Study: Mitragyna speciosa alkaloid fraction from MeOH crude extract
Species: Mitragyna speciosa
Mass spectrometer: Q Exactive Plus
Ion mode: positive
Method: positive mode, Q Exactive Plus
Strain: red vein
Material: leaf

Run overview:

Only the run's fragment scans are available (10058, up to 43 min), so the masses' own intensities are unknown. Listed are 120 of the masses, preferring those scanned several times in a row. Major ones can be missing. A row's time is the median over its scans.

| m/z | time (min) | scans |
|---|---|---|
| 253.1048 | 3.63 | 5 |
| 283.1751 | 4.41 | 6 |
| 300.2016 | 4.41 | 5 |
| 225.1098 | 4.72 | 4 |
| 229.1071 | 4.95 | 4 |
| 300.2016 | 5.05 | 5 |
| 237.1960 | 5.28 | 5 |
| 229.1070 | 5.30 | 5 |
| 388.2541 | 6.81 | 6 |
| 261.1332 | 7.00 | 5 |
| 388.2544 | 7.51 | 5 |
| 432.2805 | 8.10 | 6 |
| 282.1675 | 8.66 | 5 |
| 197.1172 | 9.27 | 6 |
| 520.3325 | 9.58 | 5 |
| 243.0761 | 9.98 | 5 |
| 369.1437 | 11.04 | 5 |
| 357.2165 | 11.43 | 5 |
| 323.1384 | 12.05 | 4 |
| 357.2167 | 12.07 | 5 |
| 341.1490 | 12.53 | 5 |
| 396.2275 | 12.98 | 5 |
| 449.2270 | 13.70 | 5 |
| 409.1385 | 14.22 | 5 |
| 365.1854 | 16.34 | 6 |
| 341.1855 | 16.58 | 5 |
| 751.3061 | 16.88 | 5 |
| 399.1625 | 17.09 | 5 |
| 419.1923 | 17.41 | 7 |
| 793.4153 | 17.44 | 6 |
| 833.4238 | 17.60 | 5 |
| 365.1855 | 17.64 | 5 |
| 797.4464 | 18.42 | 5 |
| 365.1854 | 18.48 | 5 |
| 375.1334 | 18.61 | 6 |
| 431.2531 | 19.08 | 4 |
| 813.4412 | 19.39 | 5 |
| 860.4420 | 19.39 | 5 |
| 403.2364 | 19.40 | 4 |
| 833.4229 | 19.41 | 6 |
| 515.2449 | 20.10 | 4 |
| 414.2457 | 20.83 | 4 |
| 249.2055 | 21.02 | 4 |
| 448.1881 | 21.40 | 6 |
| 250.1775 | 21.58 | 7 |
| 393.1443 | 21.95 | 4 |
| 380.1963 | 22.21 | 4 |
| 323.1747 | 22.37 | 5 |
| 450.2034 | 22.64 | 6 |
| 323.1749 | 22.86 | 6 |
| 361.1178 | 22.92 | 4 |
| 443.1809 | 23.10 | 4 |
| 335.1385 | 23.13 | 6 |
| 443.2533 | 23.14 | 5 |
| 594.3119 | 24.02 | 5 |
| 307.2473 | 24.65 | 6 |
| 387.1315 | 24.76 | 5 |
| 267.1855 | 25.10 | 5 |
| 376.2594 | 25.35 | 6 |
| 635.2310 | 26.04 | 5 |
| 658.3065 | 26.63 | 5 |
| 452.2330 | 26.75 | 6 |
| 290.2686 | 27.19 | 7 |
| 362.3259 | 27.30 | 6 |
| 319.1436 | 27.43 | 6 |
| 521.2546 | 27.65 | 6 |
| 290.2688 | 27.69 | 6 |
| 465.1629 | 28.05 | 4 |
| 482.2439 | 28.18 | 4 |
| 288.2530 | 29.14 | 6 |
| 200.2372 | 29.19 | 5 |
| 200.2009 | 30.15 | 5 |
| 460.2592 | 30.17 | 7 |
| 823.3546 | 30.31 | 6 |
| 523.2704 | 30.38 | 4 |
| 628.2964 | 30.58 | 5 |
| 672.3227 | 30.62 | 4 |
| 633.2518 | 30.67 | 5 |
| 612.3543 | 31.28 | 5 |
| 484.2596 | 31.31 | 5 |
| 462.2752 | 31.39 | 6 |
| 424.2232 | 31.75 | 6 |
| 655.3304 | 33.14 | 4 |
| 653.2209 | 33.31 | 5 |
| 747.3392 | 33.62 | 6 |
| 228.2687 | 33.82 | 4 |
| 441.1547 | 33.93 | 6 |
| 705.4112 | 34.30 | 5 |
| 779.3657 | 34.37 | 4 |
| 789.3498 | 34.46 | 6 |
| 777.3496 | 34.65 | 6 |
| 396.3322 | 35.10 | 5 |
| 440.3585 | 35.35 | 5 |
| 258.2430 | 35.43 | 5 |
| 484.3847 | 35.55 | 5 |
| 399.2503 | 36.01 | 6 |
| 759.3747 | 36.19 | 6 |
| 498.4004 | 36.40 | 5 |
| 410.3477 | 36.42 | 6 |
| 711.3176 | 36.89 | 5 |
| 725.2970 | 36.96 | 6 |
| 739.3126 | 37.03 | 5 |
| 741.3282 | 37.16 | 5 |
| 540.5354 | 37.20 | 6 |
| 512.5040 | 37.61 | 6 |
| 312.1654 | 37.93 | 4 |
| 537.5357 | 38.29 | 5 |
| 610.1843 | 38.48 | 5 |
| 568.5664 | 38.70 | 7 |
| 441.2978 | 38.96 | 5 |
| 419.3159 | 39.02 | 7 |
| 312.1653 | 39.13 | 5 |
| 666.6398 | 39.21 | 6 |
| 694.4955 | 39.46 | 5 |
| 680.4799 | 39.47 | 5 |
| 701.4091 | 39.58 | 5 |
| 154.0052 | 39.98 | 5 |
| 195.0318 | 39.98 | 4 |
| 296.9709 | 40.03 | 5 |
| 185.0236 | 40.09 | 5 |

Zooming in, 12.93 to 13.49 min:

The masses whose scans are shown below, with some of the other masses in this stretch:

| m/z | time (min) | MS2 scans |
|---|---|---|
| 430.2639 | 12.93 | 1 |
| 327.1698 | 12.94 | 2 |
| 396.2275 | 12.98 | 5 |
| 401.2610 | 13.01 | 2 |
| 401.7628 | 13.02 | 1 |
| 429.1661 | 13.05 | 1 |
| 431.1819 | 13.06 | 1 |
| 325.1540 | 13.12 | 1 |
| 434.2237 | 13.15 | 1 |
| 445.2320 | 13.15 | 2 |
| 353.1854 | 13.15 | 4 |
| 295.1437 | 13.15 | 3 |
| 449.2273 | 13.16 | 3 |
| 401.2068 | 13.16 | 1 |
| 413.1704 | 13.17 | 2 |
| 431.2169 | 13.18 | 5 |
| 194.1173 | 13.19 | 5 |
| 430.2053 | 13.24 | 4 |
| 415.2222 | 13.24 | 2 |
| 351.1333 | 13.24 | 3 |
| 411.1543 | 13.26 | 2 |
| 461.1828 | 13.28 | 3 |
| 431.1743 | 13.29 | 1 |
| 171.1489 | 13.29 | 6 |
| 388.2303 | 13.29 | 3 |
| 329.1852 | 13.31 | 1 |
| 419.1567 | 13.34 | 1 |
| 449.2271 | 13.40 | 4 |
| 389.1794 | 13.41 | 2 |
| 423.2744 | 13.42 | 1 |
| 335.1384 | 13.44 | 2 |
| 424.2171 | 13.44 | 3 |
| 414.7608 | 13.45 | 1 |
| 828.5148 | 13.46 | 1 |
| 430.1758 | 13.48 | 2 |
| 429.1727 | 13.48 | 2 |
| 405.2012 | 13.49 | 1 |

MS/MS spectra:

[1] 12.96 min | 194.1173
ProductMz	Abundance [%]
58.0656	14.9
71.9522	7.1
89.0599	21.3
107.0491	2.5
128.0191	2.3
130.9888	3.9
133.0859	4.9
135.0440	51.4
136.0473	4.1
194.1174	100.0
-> Composition C11H16NO2+; not identified further. (p = 1.00).
Possible structures for C11H16NO2 [M]+ (probability): (4-carboxyphenyl)methyl-trimethylazanium, C[N+](C)(C)Cc1ccc(C(=O)O)cc1: 15% | none of these: 85%
Peak formulas, by exact mass: 58.0656 C3H8N+ | 107.0491 C7H7O+ loss of C4H9NO | 135.0440 C8H7O2+ loss of C3H9N | 194.1174 C11H16NO2+ precursor

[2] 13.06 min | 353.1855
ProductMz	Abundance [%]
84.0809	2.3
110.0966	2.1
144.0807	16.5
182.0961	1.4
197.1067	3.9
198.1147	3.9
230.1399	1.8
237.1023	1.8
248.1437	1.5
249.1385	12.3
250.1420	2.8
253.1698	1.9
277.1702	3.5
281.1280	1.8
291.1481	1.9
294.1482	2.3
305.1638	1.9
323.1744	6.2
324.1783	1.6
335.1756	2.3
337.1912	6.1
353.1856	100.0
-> Likely formula C21H24N2O3 ([M+H]+, ion C21H25N2O3+). (p = 0.83).
Peak formulas, by exact mass: 84.0809 C5H10N+ | 110.0966 C7H12N+ | 144.0807 C10H10N+ | 182.0961 C13H12N+ | 197.1067 C13H13N2+ | 198.1147 C13H14N2+• | 237.1023 C15H13N2O+ | 248.1437 C18H18N+ | 249.1385 C17H17N2+ | 253.1698 C17H21N2+ | 277.1702 C19H21N2+ loss of C2H4O3 | 281.1280 C17H17N2O2+ loss of C4H8O | 291.1481 C19H19N2O+ loss of C2H6O2 | 294.1482 C19H20NO2+ loss of C2H5NO | 305.1638 C20H21N2O+ loss of CH4O2 | 323.1744 C20H23N2O2+ loss of CH2O | 335.1756 C21H23N2O2+ loss of H2O | 353.1856 C21H25N2O3+ precursor

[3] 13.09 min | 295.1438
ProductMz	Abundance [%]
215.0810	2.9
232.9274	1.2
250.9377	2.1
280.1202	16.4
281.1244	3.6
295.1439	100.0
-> Ion formula probably C18H19N2O2+. (p = 0.69).
Peak formulas, by exact mass: 215.0810 C12H11N2O2+ loss of C6H8 | 280.1202 C17H16N2O2+• | 295.1439 C18H19N2O2+ precursor

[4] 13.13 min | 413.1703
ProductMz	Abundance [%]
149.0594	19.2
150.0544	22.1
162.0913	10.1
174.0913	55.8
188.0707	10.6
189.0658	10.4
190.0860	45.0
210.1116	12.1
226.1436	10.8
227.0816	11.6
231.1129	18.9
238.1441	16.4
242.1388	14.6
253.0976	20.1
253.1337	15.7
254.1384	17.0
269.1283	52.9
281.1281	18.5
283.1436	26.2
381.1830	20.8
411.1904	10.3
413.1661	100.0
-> Ranked ion formulas (unconfirmed): C22H25N2O6+, score 0.40. Precursor loses C5H8O4 to 281.1281.

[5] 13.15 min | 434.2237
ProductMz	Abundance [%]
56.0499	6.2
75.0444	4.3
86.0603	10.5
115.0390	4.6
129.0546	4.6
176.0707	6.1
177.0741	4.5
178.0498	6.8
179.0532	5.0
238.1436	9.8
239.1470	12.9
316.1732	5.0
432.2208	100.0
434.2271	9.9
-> Low-mass fragments fit 86.0603 C4H8NO+, 56.0499 C3H6N+.

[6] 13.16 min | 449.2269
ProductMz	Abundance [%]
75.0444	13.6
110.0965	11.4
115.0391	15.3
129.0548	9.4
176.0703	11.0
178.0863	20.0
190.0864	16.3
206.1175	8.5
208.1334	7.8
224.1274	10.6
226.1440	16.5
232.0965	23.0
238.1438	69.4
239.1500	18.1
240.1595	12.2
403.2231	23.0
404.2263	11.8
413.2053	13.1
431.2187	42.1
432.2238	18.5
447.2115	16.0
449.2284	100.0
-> Likely formula C23H32N2O7 ([M+H]+, ion C23H33N2O7+). (p = 0.96).
Peak formulas, by exact mass: 75.0444 C3H7O2+ | 110.0965 C7H12N+ | 115.0391 C5H7O3+ | 129.0548 C6H9O3+ | 176.0703 C10H10NO2+ | 178.0863 C10H12NO2+ | 190.0864 C11H12NO2+ | 206.1175 C12H16NO2+ | 208.1334 C12H18NO2+ | 224.1274 C12H18NO3+ | 226.1440 C12H20NO3+ | 232.0965 C13H14NO3+ | 238.1438 C13H20NO3+ | 240.1595 C13H22NO3+ | 403.2231 C22H31N2O5+ loss of CH2O2 | 413.2053 C23H29N2O5+ loss of 2 H2O | 431.2187 C23H31N2O6+ loss of H2O | 449.2284 C23H33N2O7+ precursor

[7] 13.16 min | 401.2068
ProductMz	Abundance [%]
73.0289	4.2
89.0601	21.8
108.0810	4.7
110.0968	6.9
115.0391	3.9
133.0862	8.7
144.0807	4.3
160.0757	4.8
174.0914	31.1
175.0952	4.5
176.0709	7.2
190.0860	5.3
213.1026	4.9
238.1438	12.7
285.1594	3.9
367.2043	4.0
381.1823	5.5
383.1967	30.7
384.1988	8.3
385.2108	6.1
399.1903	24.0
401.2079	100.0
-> Composition C22H29N2O5+; not identified further. Possibly formed in the source. (p = 0.99).
Peak formulas, by exact mass: 73.0289 C3H5O2+ | 108.0810 C7H10N+ | 110.0968 C7H12N+ | 115.0391 C5H7O3+ | 144.0807 C10H10N+ | 160.0757 C10H10NO+ | 174.0914 C11H12NO+ | 176.0709 C10H10NO2+ | 190.0860 C11H12NO2+ | 213.1026 C13H13N2O+ | 238.1438 C13H20NO3+ | 285.1594 C17H21N2O2+ | 383.1967 C22H27N2O4+ loss of H2O | 401.2079 C22H29N2O5+ precursor

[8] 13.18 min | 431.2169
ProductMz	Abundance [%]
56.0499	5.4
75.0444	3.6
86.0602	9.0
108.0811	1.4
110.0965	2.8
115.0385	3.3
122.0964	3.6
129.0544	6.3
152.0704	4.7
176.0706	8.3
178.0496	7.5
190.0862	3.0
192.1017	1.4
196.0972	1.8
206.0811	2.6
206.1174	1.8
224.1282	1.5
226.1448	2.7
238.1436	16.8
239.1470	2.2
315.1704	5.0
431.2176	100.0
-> Likely formula C23H30N2O6 ([M+H]+, ion C23H31N2O6+). (p = 0.92).
Peak formulas, by exact mass: 56.0499 C3H6N+ | 75.0444 C3H7O2+ | 86.0602 C4H8NO+ | 108.0811 C7H10N+ | 110.0965 C7H12N+ | 115.0385 C5H7O3+ | 122.0964 C8H12N+ | 129.0544 C6H9O3+ | 152.0704 C8H10NO2+ | 176.0706 C10H10NO2+ | 178.0496 C9H8NO3+ | 190.0862 C11H12NO2+ | 192.1017 C11H14NO2+ | 196.0972 C10H14NO3+ | 206.0811 C11H12NO3+ | 206.1174 C12H16NO2+ | 224.1282 C12H18NO3+ | 226.1448 C12H20NO3+ | 238.1436 C13H20NO3+ | 315.1704 C18H23N2O3+ | 431.2176 C23H31N2O6+ precursor

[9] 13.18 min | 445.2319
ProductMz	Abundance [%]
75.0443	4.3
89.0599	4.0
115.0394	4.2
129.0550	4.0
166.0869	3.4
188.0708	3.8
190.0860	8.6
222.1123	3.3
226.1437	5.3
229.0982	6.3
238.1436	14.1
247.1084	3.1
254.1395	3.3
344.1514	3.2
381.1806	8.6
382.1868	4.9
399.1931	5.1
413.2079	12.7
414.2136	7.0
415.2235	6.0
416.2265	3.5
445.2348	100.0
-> Ion formula probably C24H33N2O6+. (p = 0.53).
Peak formulas, by exact mass: 75.0443 C3H7O2+ | 115.0394 C5H7O3+ | 129.0550 C6H9O3+ | 166.0869 C9H12NO2+ | 188.0708 C11H10NO2+ | 190.0860 C11H12NO2+ | 222.1123 C12H16NO3+ | 226.1437 C12H20NO3+ | 229.0982 C13H13N2O2+ | 238.1436 C13H20NO3+ | 247.1084 C13H15N2O3+ | 254.1395 C13H20NO4+ | 381.1806 C22H25N2O4+ | 382.1868 C22H26N2O4+• | 399.1931 C22H27N2O5+ loss of C2H6O | 413.2079 C23H29N2O5+ loss of CH4O | 414.2136 C23H30N2O5+• | 415.2235 C23H31N2O5+ loss of CH2O | 445.2348 C24H33N2O6+ precursor

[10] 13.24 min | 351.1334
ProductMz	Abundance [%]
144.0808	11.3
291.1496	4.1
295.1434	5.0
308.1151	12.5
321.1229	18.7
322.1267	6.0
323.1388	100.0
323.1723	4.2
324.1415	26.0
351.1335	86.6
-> Ranked ion formulas (unconfirmed): C20H19N2O4+, score 0.40. Precursor loses CO to 323.1388, CH2O to 321.1229. Low-mass fragments fit 144.0808 C10H10N+.

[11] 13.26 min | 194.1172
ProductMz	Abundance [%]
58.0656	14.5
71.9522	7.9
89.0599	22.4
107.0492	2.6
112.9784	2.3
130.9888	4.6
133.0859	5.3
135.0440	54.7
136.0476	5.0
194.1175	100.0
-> Ion formula probably C11H16NO2+. The call may need more than this one scan. (p = 0.81).
Possible structures (probability): (4-carboxyphenyl)methyl-trimethylazanium, C[N+](C)(C)Cc1ccc(C(=O)O)cc1 as [M]+: 18% | (3-carboxyphenyl)methyl-trimethylazanium, C[N+](C)(C)Cc1cccc(C(=O)O)c1 as [M]+: 13% | 1,3-Benzodioxolylbutanamine, CCC(N)Cc1ccc2c(c1)OCO2 as [M+H]+: 4% | none of these: 65%
Peak formulas, by exact mass: 58.0656 C3H8N+ | 107.0492 C7H7O+ loss of C4H9NO | 135.0440 C8H7O2+ loss of C3H9N | 194.1175 C11H16NO2+ precursor

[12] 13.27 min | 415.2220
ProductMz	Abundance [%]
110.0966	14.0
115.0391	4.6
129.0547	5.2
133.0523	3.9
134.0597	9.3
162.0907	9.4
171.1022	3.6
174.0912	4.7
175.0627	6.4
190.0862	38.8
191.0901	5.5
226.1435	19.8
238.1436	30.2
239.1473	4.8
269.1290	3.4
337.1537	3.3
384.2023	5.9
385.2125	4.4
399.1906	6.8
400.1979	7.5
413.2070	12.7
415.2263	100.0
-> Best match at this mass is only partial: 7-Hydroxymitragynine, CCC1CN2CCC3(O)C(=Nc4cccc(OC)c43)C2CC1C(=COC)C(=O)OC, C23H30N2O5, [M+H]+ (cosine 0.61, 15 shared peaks). Ranked ion formulas (unconfirmed): C23H31N2O5+, score 0.50. Precursor loses CH2O to 385.2125. Low-mass fragments fit 171.1022 C9H15O3+, 115.0391 C5H7O3+, 110.0966 C7H12N+.

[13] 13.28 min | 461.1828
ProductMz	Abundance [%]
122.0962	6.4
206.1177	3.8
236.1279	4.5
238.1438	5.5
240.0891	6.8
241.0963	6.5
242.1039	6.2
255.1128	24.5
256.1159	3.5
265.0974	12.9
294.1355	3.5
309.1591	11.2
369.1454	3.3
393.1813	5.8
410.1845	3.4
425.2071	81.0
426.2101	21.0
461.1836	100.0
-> Precursor loses HCl to 425.2071. Low-mass fragments fit 122.0962 C8H12N+.

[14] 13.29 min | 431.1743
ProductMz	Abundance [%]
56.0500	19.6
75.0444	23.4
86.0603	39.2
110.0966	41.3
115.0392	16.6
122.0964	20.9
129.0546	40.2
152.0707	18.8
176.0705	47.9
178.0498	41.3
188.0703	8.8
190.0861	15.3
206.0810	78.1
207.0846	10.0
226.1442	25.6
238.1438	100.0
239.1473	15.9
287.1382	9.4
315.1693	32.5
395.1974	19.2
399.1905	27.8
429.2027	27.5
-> Ranked ion formulas (unconfirmed): C21H27N4O4S+, score 0.23. Precursor loses HCl to 395.1974. Low-mass fragments fit 122.0964 C8H12N+, 115.0392 C5H7O3+, 110.0966 C7H12N+, 86.0603 C4H8NO+, 75.0444 C3H7O2+, 56.0500 C3H6N+.

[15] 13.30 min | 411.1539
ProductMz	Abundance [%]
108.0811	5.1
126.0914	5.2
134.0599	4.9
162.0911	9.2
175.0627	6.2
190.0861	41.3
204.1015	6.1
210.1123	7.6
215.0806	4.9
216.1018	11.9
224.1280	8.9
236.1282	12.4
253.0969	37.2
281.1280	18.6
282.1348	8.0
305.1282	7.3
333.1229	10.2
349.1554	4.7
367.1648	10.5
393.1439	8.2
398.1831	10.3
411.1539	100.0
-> Ion formula probably C22H23N2O6+. This scan alone may not settle the call. (p = 0.78).
Peak formulas, by exact mass: 108.0811 C7H10N+ | 126.0914 C7H12NO+ | 134.0599 C8H8NO+ | 162.0911 C10H12NO+ | 175.0627 C10H9NO2+• | 190.0861 C11H12NO2+ | 204.1015 C12H14NO2+ | 210.1123 C11H16NO3+ | 215.0806 C12H11N2O2+ | 216.1018 C13H14NO2+ | 224.1280 C12H18NO3+ | 236.1282 C13H18NO3+ | 253.0969 C15H13N2O2+ | 281.1280 C17H17N2O2+ | 305.1282 C19H17N2O2+ | 333.1229 C20H17N2O3+ loss of C2H6O3 | 349.1554 C21H21N2O3+ loss of CH2O3 | 367.1648 C21H23N2O4+ loss of CO2 | 393.1439 C22H21N2O5+ loss of H2O | 411.1539 C22H23N2O6+ precursor

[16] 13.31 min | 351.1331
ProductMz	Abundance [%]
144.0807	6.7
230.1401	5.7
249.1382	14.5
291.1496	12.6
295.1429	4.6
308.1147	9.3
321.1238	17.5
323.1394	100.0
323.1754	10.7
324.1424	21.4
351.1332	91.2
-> Ranked ion formulas (unconfirmed): C20H19N2O4+, score 0.79. If right, neutral C20H18N2O4, [M+H]+. Assuming C20H19N2O4+: peaks explained: 323.1394 C19H19N2O3+, 321.1238 C19H17N2O3+, 295.1429 C18H19N2O2+, 249.1382 C17H17N2+, 144.0807 C10H10N+. Precursor loses CO to 323.1394, CH2O to 321.1238.

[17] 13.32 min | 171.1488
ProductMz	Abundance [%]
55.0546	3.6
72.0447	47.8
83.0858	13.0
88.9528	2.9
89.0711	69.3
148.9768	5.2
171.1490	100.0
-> Likely formula C9H18N2O ([M+H]+, ion C9H19N2O+). (p = 0.89).
Possible structures for C9H18N2O [M+H]+ (probability): 3-Cyclohexyl-1,1-dimethylurea, CN(C)C(=O)NC1CCCCC1: 14% | none of these: 86%
Peak formulas, by exact mass: 55.0546 C4H7+ | 72.0447 C3H6NO+ loss of C6H13N | 83.0858 C6H11+ loss of C3H8N2O | 89.0711 C3H9N2O+ loss of C6H10 | 171.1490 C9H19N2O+ precursor

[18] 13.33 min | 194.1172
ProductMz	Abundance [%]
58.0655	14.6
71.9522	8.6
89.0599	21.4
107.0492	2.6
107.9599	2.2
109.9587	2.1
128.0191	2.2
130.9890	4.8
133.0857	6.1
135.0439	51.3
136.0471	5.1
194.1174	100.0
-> Ion formula probably C11H16NO2+. The call may need more than this one scan. (p = 0.82).
Possible structures (probability): (4-carboxyphenyl)methyl-trimethylazanium, C[N+](C)(C)Cc1ccc(C(=O)O)cc1 as [M]+: 18% | (3-carboxyphenyl)methyl-trimethylazanium, C[N+](C)(C)Cc1cccc(C(=O)O)c1 as [M]+: 13% | 1,3-Benzodioxolylbutanamine, CCC(N)Cc1ccc2c(c1)OCO2 as [M+H]+: 4% | none of these: 65%
Peak formulas, by exact mass: 58.0655 C3H8N+ | 107.0492 C7H7O+ loss of C4H9NO | 135.0439 C8H7O2+ loss of C3H9N | 194.1174 C11H16NO2+ precursor

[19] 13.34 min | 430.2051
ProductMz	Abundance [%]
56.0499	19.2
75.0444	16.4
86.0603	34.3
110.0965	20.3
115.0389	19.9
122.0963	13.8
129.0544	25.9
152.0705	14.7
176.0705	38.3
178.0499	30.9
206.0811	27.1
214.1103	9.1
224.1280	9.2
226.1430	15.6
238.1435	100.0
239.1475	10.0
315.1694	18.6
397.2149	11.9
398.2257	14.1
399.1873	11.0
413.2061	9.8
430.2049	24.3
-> Likely formula C23H28N2O6 ([M+H]+, ion C23H29N2O6+). The selected precursor is its M+1 isotope peak. (p = 0.76)

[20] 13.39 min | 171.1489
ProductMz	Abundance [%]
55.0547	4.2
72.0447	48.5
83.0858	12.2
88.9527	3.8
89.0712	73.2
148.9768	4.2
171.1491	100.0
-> Likely formula C9H18N2O ([M+H]+, ion C9H19N2O+). (p = 0.89).
Possible structures for C9H18N2O [M+H]+ (probability): 3-Cyclohexyl-1,1-dimethylurea, CN(C)C(=O)NC1CCCCC1: 14% | none of these: 86%
Peak formulas, by exact mass: 55.0547 C4H7+ | 72.0447 C3H6NO+ loss of C6H13N | 83.0858 C6H11+ loss of C3H8N2O | 89.0712 C3H9N2O+ loss of C6H10 | 171.1491 C9H19N2O+ precursor

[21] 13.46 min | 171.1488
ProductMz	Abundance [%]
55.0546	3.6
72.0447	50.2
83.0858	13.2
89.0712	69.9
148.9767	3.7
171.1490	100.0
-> Likely formula C9H18N2O ([M+H]+, ion C9H19N2O+). (p = 0.89).
Possible structures for C9H18N2O [M+H]+ (probability): 3-Cyclohexyl-1,1-dimethylurea, CN(C)C(=O)NC1CCCCC1: 14% | none of these: 86%
Peak formulas, by exact mass: 55.0546 C4H7+ | 72.0447 C3H6NO+ loss of C6H13N | 83.0858 C6H11+ loss of C3H8N2O | 89.0712 C3H9N2O+ loss of C6H10 | 171.1490 C9H19N2O+ precursor

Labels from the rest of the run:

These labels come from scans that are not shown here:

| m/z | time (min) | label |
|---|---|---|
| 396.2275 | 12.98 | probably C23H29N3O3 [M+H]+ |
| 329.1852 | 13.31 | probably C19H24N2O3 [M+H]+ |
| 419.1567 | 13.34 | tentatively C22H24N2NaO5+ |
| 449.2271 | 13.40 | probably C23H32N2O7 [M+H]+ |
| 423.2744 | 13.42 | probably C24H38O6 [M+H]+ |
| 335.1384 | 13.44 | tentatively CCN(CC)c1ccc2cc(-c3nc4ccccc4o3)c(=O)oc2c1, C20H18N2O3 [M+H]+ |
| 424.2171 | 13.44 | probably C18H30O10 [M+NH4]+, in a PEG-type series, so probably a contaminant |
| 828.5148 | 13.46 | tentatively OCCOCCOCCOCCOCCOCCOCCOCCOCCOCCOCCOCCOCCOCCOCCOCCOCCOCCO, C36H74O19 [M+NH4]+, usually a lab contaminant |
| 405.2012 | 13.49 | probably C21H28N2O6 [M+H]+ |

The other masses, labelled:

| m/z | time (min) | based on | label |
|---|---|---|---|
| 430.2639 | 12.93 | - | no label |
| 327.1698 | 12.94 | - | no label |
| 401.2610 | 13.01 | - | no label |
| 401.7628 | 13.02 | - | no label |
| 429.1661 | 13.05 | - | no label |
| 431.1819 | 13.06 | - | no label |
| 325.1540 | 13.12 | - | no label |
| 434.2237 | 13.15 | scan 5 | no label |
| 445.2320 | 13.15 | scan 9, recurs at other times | tentatively C24H33N2O6+ (perhaps background, or a peak's tail) |
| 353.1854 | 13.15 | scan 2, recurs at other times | probably C21H24N2O3 [M+H]+ (perhaps background, or a peak's tail) |
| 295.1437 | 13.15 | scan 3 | tentatively C18H19N2O2+ |
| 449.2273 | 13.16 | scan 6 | probably C23H32N2O7 [M+H]+ |
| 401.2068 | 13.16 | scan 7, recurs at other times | C22H29N2O5+ (perhaps background, or a peak's tail) |
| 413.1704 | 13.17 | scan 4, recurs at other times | no label (perhaps background, or a peak's tail) |
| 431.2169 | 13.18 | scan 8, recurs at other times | probably C23H30N2O6 [M+H]+ (perhaps background, or a peak's tail) |
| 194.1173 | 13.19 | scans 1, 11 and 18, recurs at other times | C11H16NO2+ (perhaps background, or a peak's tail) |
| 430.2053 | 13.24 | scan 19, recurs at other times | perhaps an isotope peak of C23H29N2O6+ (perhaps background, or a peak's tail) |
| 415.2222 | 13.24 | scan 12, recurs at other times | no label (perhaps background, or a peak's tail) |
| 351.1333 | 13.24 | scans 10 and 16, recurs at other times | no label (perhaps background, or a peak's tail) |
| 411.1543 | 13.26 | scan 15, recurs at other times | tentatively C22H23N2O6+ (perhaps background, or a peak's tail) |
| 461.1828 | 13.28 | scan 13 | no label |
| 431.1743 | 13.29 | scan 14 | no label |
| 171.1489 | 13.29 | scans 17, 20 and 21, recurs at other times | probably C9H18N2O [M+H]+ (perhaps background, or a peak's tail) |
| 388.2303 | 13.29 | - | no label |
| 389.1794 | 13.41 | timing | probably [M+H-H2O]+ of the molecule that gives 424.2171 (C18H30O10), in a PEG-type series, so probably a contaminant |
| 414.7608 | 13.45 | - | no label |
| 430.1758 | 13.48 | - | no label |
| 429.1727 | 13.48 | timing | probably [M+Na]+ of the molecule that gives 424.2171 (C18H30O10), in a PEG-type series, so probably a contaminant |

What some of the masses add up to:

- At 13.44 min, 3 masses probably come from one molecule, C18H30O10, in a PEG-type series, so probably a contaminant: 424.2171 [M+NH4]+, 429.1727 [M+Na]+ and 389.1794 [M+H-H2O]+.